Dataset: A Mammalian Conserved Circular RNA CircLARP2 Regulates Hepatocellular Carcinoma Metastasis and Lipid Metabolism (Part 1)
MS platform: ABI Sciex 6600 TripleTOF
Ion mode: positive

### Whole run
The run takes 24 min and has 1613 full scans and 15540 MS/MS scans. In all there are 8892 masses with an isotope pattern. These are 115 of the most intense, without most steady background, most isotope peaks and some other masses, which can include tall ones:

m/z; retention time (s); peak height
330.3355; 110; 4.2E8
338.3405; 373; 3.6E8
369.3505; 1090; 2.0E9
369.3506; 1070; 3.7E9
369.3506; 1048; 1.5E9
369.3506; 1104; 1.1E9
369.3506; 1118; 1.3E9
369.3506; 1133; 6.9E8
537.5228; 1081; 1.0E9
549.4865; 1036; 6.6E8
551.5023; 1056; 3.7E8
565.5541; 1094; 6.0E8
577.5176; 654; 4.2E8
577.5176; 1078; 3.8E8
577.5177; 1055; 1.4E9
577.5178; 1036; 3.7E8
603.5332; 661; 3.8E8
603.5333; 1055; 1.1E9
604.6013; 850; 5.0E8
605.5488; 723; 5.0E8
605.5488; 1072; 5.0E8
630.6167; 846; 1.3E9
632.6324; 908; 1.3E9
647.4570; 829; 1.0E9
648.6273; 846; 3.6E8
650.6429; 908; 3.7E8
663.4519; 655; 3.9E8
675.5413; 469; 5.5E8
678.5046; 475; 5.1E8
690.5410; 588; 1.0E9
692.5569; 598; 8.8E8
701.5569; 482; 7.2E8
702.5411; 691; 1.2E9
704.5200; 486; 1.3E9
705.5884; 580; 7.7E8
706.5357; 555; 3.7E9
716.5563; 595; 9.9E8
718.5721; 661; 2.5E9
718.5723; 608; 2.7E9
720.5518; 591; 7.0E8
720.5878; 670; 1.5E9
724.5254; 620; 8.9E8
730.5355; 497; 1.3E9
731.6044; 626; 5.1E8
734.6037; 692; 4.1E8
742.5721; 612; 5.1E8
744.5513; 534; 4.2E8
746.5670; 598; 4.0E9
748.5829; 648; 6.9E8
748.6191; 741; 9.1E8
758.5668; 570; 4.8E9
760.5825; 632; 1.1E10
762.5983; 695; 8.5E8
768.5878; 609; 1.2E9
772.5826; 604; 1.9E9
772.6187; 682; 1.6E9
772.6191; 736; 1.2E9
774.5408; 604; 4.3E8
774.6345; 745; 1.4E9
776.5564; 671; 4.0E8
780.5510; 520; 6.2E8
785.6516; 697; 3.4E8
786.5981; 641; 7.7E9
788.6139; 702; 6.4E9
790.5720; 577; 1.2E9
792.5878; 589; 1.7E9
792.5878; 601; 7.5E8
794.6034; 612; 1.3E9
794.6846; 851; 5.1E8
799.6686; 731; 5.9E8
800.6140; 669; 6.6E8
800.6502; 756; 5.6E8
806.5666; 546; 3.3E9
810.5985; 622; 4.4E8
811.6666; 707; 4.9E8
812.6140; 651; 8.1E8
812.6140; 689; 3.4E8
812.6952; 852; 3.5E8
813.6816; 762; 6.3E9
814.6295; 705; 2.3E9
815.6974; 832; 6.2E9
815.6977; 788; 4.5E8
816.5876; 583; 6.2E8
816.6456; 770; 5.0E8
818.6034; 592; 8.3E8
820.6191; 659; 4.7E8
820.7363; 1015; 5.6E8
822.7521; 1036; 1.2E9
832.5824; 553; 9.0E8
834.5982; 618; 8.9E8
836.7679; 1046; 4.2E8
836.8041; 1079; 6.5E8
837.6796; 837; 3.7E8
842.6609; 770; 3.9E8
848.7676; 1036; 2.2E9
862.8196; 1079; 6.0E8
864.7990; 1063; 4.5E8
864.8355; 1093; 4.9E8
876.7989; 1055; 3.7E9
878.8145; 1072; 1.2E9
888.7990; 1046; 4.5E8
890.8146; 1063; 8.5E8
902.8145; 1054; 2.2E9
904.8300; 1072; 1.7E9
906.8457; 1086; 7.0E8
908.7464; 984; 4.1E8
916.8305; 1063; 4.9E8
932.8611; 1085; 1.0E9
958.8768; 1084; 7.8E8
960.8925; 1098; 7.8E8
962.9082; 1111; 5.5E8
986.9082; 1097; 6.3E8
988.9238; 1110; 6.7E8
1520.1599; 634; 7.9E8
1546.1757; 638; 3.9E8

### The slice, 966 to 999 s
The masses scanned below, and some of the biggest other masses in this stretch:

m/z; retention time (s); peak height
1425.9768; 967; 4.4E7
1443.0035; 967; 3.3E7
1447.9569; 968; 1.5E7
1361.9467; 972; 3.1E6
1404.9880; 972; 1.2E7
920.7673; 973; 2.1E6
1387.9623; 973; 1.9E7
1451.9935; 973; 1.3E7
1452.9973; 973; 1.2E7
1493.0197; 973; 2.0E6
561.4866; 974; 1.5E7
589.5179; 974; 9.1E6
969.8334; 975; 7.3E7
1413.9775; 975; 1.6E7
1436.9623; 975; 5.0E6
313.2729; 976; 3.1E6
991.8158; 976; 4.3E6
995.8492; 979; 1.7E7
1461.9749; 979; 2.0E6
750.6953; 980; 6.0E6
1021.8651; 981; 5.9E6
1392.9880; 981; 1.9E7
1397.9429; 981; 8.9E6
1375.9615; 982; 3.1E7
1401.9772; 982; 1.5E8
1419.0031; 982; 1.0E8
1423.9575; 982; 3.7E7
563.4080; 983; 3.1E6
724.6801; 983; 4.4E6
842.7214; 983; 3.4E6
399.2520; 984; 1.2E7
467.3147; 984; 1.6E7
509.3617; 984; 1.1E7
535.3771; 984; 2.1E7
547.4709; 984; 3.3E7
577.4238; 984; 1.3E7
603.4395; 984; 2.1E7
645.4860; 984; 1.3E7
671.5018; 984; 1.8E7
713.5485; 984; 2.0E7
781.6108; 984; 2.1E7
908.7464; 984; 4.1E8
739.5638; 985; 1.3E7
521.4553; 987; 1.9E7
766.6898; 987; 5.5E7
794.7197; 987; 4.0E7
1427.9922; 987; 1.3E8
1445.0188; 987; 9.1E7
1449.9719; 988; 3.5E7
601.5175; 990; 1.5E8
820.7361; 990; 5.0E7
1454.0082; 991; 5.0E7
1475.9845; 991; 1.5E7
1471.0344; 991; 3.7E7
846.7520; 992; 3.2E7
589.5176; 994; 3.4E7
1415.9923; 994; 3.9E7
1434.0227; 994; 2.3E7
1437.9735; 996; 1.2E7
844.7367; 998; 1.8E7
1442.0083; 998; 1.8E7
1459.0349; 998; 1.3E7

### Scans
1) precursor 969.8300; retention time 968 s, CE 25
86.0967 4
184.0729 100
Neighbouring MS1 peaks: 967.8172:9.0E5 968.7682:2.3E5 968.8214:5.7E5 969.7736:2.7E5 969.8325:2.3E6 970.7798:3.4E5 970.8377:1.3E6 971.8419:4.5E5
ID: Ion formula probably C57H114N2O7P+. Another ion of the same compound would help confirm this.
Annotated peaks: 86.0967 C5H12N+ | 184.0729 C5H15NO4P+

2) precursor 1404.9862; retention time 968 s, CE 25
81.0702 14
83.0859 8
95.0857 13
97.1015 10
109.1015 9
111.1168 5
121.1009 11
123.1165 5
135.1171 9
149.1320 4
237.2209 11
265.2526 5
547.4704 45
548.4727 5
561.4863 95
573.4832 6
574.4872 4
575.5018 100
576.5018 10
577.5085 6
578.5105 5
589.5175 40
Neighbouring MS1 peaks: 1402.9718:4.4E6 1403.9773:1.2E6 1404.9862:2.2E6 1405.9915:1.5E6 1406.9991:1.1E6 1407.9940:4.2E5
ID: By mass alone: 135.1171 C10H15+, 121.1009 C9H13+, 111.1168 C8H15+, 109.1015 C8H13+, 97.1015 C7H13+, 95.0857 C7H11+, 83.0859 C6H11+, 81.0702 C6H9+.

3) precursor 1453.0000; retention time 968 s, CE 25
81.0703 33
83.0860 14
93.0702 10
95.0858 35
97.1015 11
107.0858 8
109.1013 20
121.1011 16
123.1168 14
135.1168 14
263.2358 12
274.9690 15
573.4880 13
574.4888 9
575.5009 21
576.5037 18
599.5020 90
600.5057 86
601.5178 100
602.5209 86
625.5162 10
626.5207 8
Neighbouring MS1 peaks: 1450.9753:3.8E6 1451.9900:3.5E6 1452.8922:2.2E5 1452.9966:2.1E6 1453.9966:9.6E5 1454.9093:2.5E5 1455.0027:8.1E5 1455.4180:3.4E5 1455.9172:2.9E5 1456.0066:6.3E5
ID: Ion formula probably C81H145O17P2+. What was isolated is the M+1 isotope of that ion.

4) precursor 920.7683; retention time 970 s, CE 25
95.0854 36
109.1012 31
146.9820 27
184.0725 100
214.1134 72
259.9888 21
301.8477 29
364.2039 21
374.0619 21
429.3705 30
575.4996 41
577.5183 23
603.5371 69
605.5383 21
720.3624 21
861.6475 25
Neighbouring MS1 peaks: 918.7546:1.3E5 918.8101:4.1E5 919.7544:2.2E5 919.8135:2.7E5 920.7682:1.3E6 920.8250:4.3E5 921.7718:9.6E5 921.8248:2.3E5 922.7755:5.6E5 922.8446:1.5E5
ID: By mass alone: 109.1012 C8H13+, 95.0854 C7H11+.

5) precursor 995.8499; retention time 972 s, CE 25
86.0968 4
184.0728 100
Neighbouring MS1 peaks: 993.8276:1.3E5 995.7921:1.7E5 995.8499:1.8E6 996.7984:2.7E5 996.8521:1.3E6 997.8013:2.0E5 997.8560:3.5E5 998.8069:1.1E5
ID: Ion formula probably C59H116N2O7P+.
Annotated peaks: 86.0968 C5H12N+ | 184.0728 C5H15NO4P+

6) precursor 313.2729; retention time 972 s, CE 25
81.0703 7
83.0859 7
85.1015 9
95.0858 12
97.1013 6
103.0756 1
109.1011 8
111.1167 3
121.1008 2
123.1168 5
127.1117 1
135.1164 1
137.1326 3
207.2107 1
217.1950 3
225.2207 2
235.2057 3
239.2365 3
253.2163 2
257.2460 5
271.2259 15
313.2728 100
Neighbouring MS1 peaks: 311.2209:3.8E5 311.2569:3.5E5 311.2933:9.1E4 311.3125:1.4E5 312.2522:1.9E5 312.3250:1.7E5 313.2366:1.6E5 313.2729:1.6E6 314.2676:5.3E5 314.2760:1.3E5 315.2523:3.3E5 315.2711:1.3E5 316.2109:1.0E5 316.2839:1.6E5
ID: Ion formula C19H37O3+; adduct and structure open. Possibly formed in the source.
Annotated peaks: 81.0703 C6H9+ | 83.0859 C6H11+ | 85.1015 C6H13+ | 95.0858 C7H11+ | 97.1013 C7H13+ | 103.0756 C5H11O2+ | 109.1011 C8H13+ | 111.1167 C8H15+ | 121.1008 C9H13+ | 123.1168 C9H15+ loss of C10H22O3 | 127.1117 C8H15O+ loss of C11H22O2 | 135.1164 C10H15+ | 137.1326 C10H17+ loss of C9H20O3 | 207.2107 C15H27+ loss of C4H10O3 | 217.1950 C16H25+ | 225.2207 C15H29O+ loss of C4H8O2 | 235.2057 C16H27O+ | 239.2365 C16H31O+ loss of C3H6O2 | 253.2163 C16H29O2+ loss of C3H8O | 313.2728 precursor

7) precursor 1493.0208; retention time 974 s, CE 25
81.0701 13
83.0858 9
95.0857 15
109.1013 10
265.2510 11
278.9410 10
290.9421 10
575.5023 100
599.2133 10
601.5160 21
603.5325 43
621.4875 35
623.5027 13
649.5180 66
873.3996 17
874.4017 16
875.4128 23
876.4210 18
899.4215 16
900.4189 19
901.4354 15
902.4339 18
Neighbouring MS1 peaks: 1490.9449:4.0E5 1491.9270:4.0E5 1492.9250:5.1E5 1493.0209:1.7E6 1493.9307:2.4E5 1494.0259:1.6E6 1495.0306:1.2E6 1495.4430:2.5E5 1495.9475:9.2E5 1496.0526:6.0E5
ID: Ion formula probably C83H148NO17P2+. Another ion of the same compound would help confirm this. Much of the strong signal is not assigned to this ion.

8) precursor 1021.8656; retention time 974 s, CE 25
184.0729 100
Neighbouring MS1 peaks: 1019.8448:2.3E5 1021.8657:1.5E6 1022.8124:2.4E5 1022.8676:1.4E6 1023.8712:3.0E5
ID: Ion formula probably C61H118N2O7P+.
Annotated peaks: 184.0729 C5H15NO4P+

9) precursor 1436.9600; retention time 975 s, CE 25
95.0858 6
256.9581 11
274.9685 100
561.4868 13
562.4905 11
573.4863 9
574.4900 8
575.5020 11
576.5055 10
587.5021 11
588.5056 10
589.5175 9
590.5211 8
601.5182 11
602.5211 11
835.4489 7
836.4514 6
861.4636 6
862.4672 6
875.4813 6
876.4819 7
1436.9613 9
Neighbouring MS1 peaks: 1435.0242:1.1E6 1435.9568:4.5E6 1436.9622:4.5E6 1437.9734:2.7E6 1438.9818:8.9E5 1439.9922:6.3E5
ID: By mass alone: 95.0858 C7H11+.

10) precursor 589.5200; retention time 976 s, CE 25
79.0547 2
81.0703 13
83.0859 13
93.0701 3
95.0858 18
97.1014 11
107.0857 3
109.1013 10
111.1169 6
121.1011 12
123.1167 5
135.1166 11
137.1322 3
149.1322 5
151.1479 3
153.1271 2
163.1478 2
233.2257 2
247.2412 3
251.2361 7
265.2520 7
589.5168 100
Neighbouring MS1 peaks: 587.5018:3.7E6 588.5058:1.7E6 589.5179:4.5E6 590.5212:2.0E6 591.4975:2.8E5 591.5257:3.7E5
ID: Ion formula probably C38H69O4+.
Annotated peaks: 79.0547 C6H7+ | 81.0703 C6H9+ | 83.0859 C6H11+ | 93.0701 C7H9+ | 95.0858 C7H11+ | 97.1014 C7H13+ | 107.0857 C8H11+ | 109.1013 C8H13+ | 111.1169 C8H15+ | 121.1011 C9H13+ | 123.1167 C9H15+ | 135.1166 C10H15+ | 137.1322 C10H17+ | 149.1322 C11H17+ | 151.1479 C11H19+ | 153.1271 C10H17O+ | 163.1478 C12H19+ | 233.2257 C17H29+ | 247.2412 C18H31+ | 251.2361 C17H31O+ | 265.2520 C18H33O+ | 589.5168 precursor

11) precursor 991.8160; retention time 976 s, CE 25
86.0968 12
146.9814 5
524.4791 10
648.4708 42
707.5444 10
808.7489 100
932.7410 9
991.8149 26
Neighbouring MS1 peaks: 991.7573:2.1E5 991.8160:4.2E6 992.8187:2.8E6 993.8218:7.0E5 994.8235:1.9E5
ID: Tentatively CCCCCCCCCCCC=CC(OC(=O)CCCCCCCCCCCCCCCCC)C(COP(=O)([O-])OCC[N+](C)(C)C)NC(=O)CCCCCCCCCCCCCCCCC or a related isomer (C57H113N2O7P, [M+Na]+).
Annotated peaks: 86.0968 C5H12N+ | 146.9814 C2H5NaO4P+ | 648.4708 C36H68NNaO5P+ | 707.5444 C39H77N2NaO5P+ | 991.8149 precursor

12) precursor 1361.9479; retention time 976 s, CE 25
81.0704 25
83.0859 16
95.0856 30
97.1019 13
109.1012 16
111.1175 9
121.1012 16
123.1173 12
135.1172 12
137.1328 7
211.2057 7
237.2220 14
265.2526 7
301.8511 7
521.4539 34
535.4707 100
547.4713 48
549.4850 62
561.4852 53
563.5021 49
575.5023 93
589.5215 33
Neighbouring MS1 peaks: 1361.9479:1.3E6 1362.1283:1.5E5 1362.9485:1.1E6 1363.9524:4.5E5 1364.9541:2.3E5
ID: By mass alone: 137.1328 C10H17+, 135.1172 C10H15+, 123.1173 C9H15+, 121.1012 C9H13+, 109.1012 C8H13+, 95.0856 C7H11+, 83.0859 C6H11+, 81.0704 C6H9+.

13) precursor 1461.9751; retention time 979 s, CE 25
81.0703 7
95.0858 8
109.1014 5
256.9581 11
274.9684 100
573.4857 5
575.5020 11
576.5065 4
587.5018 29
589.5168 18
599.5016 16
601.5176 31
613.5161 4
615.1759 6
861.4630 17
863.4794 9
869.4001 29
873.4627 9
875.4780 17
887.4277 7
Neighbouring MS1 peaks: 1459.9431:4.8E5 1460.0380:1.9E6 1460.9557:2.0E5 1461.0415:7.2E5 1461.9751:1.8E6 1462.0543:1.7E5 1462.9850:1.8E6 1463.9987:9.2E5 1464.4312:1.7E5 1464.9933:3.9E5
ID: By mass alone: 109.1014 C8H13+, 95.0858 C7H11+, 81.0703 C6H9+.

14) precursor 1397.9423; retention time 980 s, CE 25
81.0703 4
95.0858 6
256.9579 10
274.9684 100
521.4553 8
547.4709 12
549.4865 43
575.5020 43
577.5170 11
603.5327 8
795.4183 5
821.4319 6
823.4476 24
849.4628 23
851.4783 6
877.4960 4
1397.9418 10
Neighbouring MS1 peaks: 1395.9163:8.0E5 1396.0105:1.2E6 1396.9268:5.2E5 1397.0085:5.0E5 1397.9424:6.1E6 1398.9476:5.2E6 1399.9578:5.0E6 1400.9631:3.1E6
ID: A weak lead: CL 66:3, C75H140O17P2, [M+Na]+. Much of the strong signal is not assigned to this ion.

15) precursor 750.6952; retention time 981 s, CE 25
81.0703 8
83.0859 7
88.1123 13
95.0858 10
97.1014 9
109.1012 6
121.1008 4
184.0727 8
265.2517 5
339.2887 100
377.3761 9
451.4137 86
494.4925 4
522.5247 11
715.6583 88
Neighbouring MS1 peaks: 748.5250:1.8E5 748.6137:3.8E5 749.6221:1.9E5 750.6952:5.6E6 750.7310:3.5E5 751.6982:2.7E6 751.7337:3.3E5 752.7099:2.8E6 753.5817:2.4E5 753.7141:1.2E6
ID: Ion formula C47H92NO5+; adduct and structure open.
Annotated peaks: 81.0703 C6H9+ | 83.0859 C6H11+ | 95.0858 C7H11+ | 97.1014 C7H13+ | 109.1012 C8H13+ | 121.1008 C9H13+ | 339.2887 C21H39O3+ | 451.4137 C29H55O3+ | 494.4925 C32H64NO2+ | 522.5247 C34H68NO2+ | 715.6583 C47H87O4+ loss of H2O + NH3

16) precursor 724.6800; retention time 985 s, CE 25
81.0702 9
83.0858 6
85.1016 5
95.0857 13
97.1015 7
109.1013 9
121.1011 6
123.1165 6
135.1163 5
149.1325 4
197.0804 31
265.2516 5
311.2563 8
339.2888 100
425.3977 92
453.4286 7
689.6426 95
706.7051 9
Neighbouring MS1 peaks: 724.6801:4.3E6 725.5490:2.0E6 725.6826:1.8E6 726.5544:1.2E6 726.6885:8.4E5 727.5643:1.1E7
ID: The fragments point to diacylglycerol: DG 18:1_24:0, C45H86O5, [M+NH4]+. Chain lengths come from the fragments; sn-positions and double-bond positions are open.
Annotated peaks: 81.0702 C6H9+ | 83.0858 C6H11+ | 85.1016 C6H13+ | 95.0857 C7H11+ | 97.1015 C7H13+ | 109.1013 C8H13+ | 121.1011 C9H13+ | 123.1165 C9H15+ | 135.1163 C10H15+ | 149.1325 C11H17+ | 197.0804 C10H13O4+ | 339.2888 C21H39O3+ | 425.3977 C27H53O3+ | 689.6426 C45H85O4+ loss of H2O + NH3

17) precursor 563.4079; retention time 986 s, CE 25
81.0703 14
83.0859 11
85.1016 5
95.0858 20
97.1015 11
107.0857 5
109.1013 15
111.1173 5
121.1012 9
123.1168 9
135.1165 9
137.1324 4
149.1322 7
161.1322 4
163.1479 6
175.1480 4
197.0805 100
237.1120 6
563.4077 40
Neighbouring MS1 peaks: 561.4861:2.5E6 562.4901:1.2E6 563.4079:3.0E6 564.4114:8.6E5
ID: Ranked ion formulas (unconfirmed): C37H55O4+ 0.88; C29H59N2O6S+ 0.11. If C37H55O4+: assigned product ions: 237.1120 C13H17O4+, 197.0805 C10H13O4+, 175.1480 C13H19+, 163.1479 C12H19+, 161.1322 C12H17+, 149.1322 C11H17+, 137.1324 C10H17+, 135.1165 C10H15+, 123.1168 C9H15+, 121.1012 C9H13+, 111.1173 C8H15+, 109.1013 C8H13+, 107.0857 C8H11+, 97.1015 C7H13+, 95.0858 C7H11+, 85.1016 C6H13+, 83.0859 C6H11+, 81.0703 C6H9+.

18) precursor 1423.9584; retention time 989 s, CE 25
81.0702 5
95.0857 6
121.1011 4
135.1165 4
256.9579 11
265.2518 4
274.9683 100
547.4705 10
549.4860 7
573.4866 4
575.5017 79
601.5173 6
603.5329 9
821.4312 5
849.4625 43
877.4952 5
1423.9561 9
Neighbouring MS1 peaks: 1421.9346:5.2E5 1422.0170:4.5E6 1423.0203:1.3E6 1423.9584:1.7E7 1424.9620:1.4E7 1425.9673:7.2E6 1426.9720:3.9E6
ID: Ion formula probably C77H142NaO17P2+. Much of the strong signal is not assigned to this ion.

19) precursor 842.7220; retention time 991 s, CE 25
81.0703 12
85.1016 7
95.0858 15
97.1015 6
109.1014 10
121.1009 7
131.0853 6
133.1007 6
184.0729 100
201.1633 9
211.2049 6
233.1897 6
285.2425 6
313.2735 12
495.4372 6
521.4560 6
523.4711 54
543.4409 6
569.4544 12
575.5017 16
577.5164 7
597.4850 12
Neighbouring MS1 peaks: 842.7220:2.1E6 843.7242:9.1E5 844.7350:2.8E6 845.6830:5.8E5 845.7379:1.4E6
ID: By mass alone: 133.1007 C10H13+, 131.0853 C10H11+, 121.1009 C9H13+, 109.1014 C8H13+, 97.1015 C7H13+, 95.0858 C7H11+, 85.1016 C6H13+, 81.0703 C6H9+.

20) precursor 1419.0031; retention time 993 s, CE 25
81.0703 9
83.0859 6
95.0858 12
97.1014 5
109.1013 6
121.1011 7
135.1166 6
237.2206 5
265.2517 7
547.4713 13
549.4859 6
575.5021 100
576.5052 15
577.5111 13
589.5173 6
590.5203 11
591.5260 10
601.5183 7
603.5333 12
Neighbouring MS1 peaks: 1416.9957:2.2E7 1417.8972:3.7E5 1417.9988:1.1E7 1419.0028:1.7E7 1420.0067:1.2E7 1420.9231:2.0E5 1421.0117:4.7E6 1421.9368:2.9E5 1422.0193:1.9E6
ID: Elutes with scan 18, and together they fit one molecule, C77H142O17P2, as [M+Na]+ there and [M+NH4]+ here. That would make the ion C77H146NO17P2+.

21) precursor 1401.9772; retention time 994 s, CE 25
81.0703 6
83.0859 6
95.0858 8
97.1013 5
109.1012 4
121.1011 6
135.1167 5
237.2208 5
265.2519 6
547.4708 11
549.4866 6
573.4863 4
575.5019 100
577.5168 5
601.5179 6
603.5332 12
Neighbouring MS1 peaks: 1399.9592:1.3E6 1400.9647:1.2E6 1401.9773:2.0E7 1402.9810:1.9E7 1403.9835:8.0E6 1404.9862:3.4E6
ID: Appears at about the same time as scan 18, and together they fit one molecule, C77H142O17P2, as [M+Na]+ there and [M+H]+ here. That would make the ion C77H143O17P2+.

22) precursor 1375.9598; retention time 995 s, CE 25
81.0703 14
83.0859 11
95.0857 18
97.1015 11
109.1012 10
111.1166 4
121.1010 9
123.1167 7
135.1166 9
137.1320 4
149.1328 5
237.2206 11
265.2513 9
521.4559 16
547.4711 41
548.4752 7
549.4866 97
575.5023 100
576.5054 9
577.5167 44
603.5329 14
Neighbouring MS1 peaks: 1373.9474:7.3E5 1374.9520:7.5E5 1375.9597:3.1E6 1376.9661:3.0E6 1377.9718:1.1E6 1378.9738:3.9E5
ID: This mass peaks at the same time as that of scan 14, and the two masses fit one molecule, C75H140O17P2, as [M+Na]+ there and [M+H]+ here. That would make the ion C75H141O17P2+.

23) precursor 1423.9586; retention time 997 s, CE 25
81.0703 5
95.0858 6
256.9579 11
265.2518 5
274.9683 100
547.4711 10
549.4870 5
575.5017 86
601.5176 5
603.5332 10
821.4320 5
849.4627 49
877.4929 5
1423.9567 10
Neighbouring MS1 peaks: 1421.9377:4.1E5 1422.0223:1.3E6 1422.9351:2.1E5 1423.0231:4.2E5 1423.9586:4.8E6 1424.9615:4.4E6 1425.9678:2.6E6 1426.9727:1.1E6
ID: Ion formula probably C77H142NaO17P2+. Much of the strong signal is not assigned to this ion.

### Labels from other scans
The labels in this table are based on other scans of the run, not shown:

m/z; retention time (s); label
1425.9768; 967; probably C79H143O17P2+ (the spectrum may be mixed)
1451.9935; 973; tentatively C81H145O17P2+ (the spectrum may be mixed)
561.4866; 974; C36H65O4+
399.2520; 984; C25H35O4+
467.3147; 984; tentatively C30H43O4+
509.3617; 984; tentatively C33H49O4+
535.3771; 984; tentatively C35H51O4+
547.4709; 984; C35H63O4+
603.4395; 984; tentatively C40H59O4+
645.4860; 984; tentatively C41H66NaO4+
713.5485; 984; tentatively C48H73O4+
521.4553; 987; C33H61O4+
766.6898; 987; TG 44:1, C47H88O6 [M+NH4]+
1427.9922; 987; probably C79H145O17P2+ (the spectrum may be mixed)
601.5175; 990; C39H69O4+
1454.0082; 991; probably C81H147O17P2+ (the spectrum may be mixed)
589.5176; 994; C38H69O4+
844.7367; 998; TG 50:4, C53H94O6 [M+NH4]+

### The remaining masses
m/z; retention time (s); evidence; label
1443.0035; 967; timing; probably [M+NH4]+ of the molecule that gives 1425.9768 (C79H142O17P2)
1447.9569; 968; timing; probably [M+Na]+ of the molecule that gives 1425.9768 (C79H142O17P2)
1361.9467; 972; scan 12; unassigned
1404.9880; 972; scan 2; unassigned
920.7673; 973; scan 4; unassigned
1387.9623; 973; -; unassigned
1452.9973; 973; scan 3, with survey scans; probably an isotope peak of 1451.9935
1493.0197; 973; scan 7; tentatively C83H148NO17P2+ (the spectrum may be mixed)
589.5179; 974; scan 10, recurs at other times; tentatively C38H69O4+ (perhaps background, or a peak's tail)
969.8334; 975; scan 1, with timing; probably [M+H]+ of the molecule that gives 991.8158 (C57H113N2O7P)
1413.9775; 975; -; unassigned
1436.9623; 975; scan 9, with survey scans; probably an isotope peak of 1435.9576
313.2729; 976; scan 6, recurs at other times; C19H37O3+ (perhaps background, or a peak's tail)
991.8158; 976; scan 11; tentatively CCCCCCCCCCCC=CC(OC(=O)CCCCCCCCCCCCCCCCC)C(COP(=O)([O-])OCC[N+](C)(C)C)NC(=O)CCCCCCCCCCCCCCCCC or an isomer, C57H113N2O7P [M+Na]+
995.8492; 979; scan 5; tentatively C59H116N2O7P+
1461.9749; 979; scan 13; unassigned
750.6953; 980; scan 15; C47H92NO5+
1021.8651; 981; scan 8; tentatively C61H118N2O7P+
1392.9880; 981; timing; probably [M+NH4]+ of the molecule that gives 1397.9429 (tentatively CL 66:3)
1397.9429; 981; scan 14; tentatively CL 66:3, C75H140O17P2 [M+Na]+ (the spectrum may be mixed)
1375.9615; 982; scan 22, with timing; probably [M+H]+ of the molecule that gives 1397.9429 (tentatively CL 66:3)
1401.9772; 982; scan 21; tentatively C77H143O17P2+ (the spectrum may be mixed), which with 1423.9575 and 1419.0031 fits [M+H]+ of C77H142O17P2
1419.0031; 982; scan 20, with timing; probably [M+NH4]+ of the molecule that gives 1401.9772 (tentatively C77H142O17P2)
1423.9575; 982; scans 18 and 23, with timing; probably [M+Na]+ of the molecule that gives 1401.9772 (tentatively C77H142O17P2)
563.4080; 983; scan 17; unassigned
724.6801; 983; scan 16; DG 18:1_24:0, C45H86O5 [M+NH4]+
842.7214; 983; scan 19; unassigned
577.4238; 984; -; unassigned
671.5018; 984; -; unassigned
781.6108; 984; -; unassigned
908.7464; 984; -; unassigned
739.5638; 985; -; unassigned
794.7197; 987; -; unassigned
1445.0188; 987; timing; probably [M+NH4]+ of the molecule that gives 1427.9922 (C79H144O17P2)
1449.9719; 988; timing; probably [M+Na]+ of the molecule that gives 1427.9922 (C79H144O17P2)
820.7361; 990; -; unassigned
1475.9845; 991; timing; probably [M+Na]+ of the molecule that gives 1454.0082 (C81H146O17P2)
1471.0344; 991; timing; probably [M+NH4]+ of the molecule that gives 1454.0082 (C81H146O17P2)
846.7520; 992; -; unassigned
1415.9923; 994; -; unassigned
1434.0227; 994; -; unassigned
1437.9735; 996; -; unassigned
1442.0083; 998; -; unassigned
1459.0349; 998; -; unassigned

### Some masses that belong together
- At 967 s, 3 masses probably come from one molecule, C79H142O17P2: 1425.9768 [M+H]+, 1447.9569 [M+Na]+ and 1443.0035 [M+NH4]+.
- At 976 s, 2 masses probably come from one molecule, tentatively CCCCCCCCCCCC=CC(OC(=O)CCCCCCCCCCCCCCCCC)C(COP(=O)([O-])OCC[N+](C)(C)C)NC(=O)CCCCCCCCCCCCCCCCC or an isomer (C57H113N2O7P): 991.8158 [M+Na]+ and 969.8334 [M+H]+.
- At 981 s, 3 masses probably come from one molecule, tentatively CL 66:3 (C75H140O17P2): 1397.9429 [M+Na]+, 1375.9615 [M+H]+ and 1392.9880 [M+NH4]+.
- At 982 s, 3 masses probably come from one molecule, C77H142O17P2: 1401.9772 [M+H]+, 1423.9575 [M+Na]+ and 1419.0031 [M+NH4]+.
- At 987 s, 3 masses probably come from one molecule, C79H144O17P2: 1427.9922 [M+H]+, 1449.9719 [M+Na]+ and 1445.0188 [M+NH4]+.
- At 991 s, 3 masses probably come from one molecule, C81H146O17P2: 1454.0082 [M+H]+, 1475.9845 [M+Na]+ and 1471.0344 [M+NH4]+.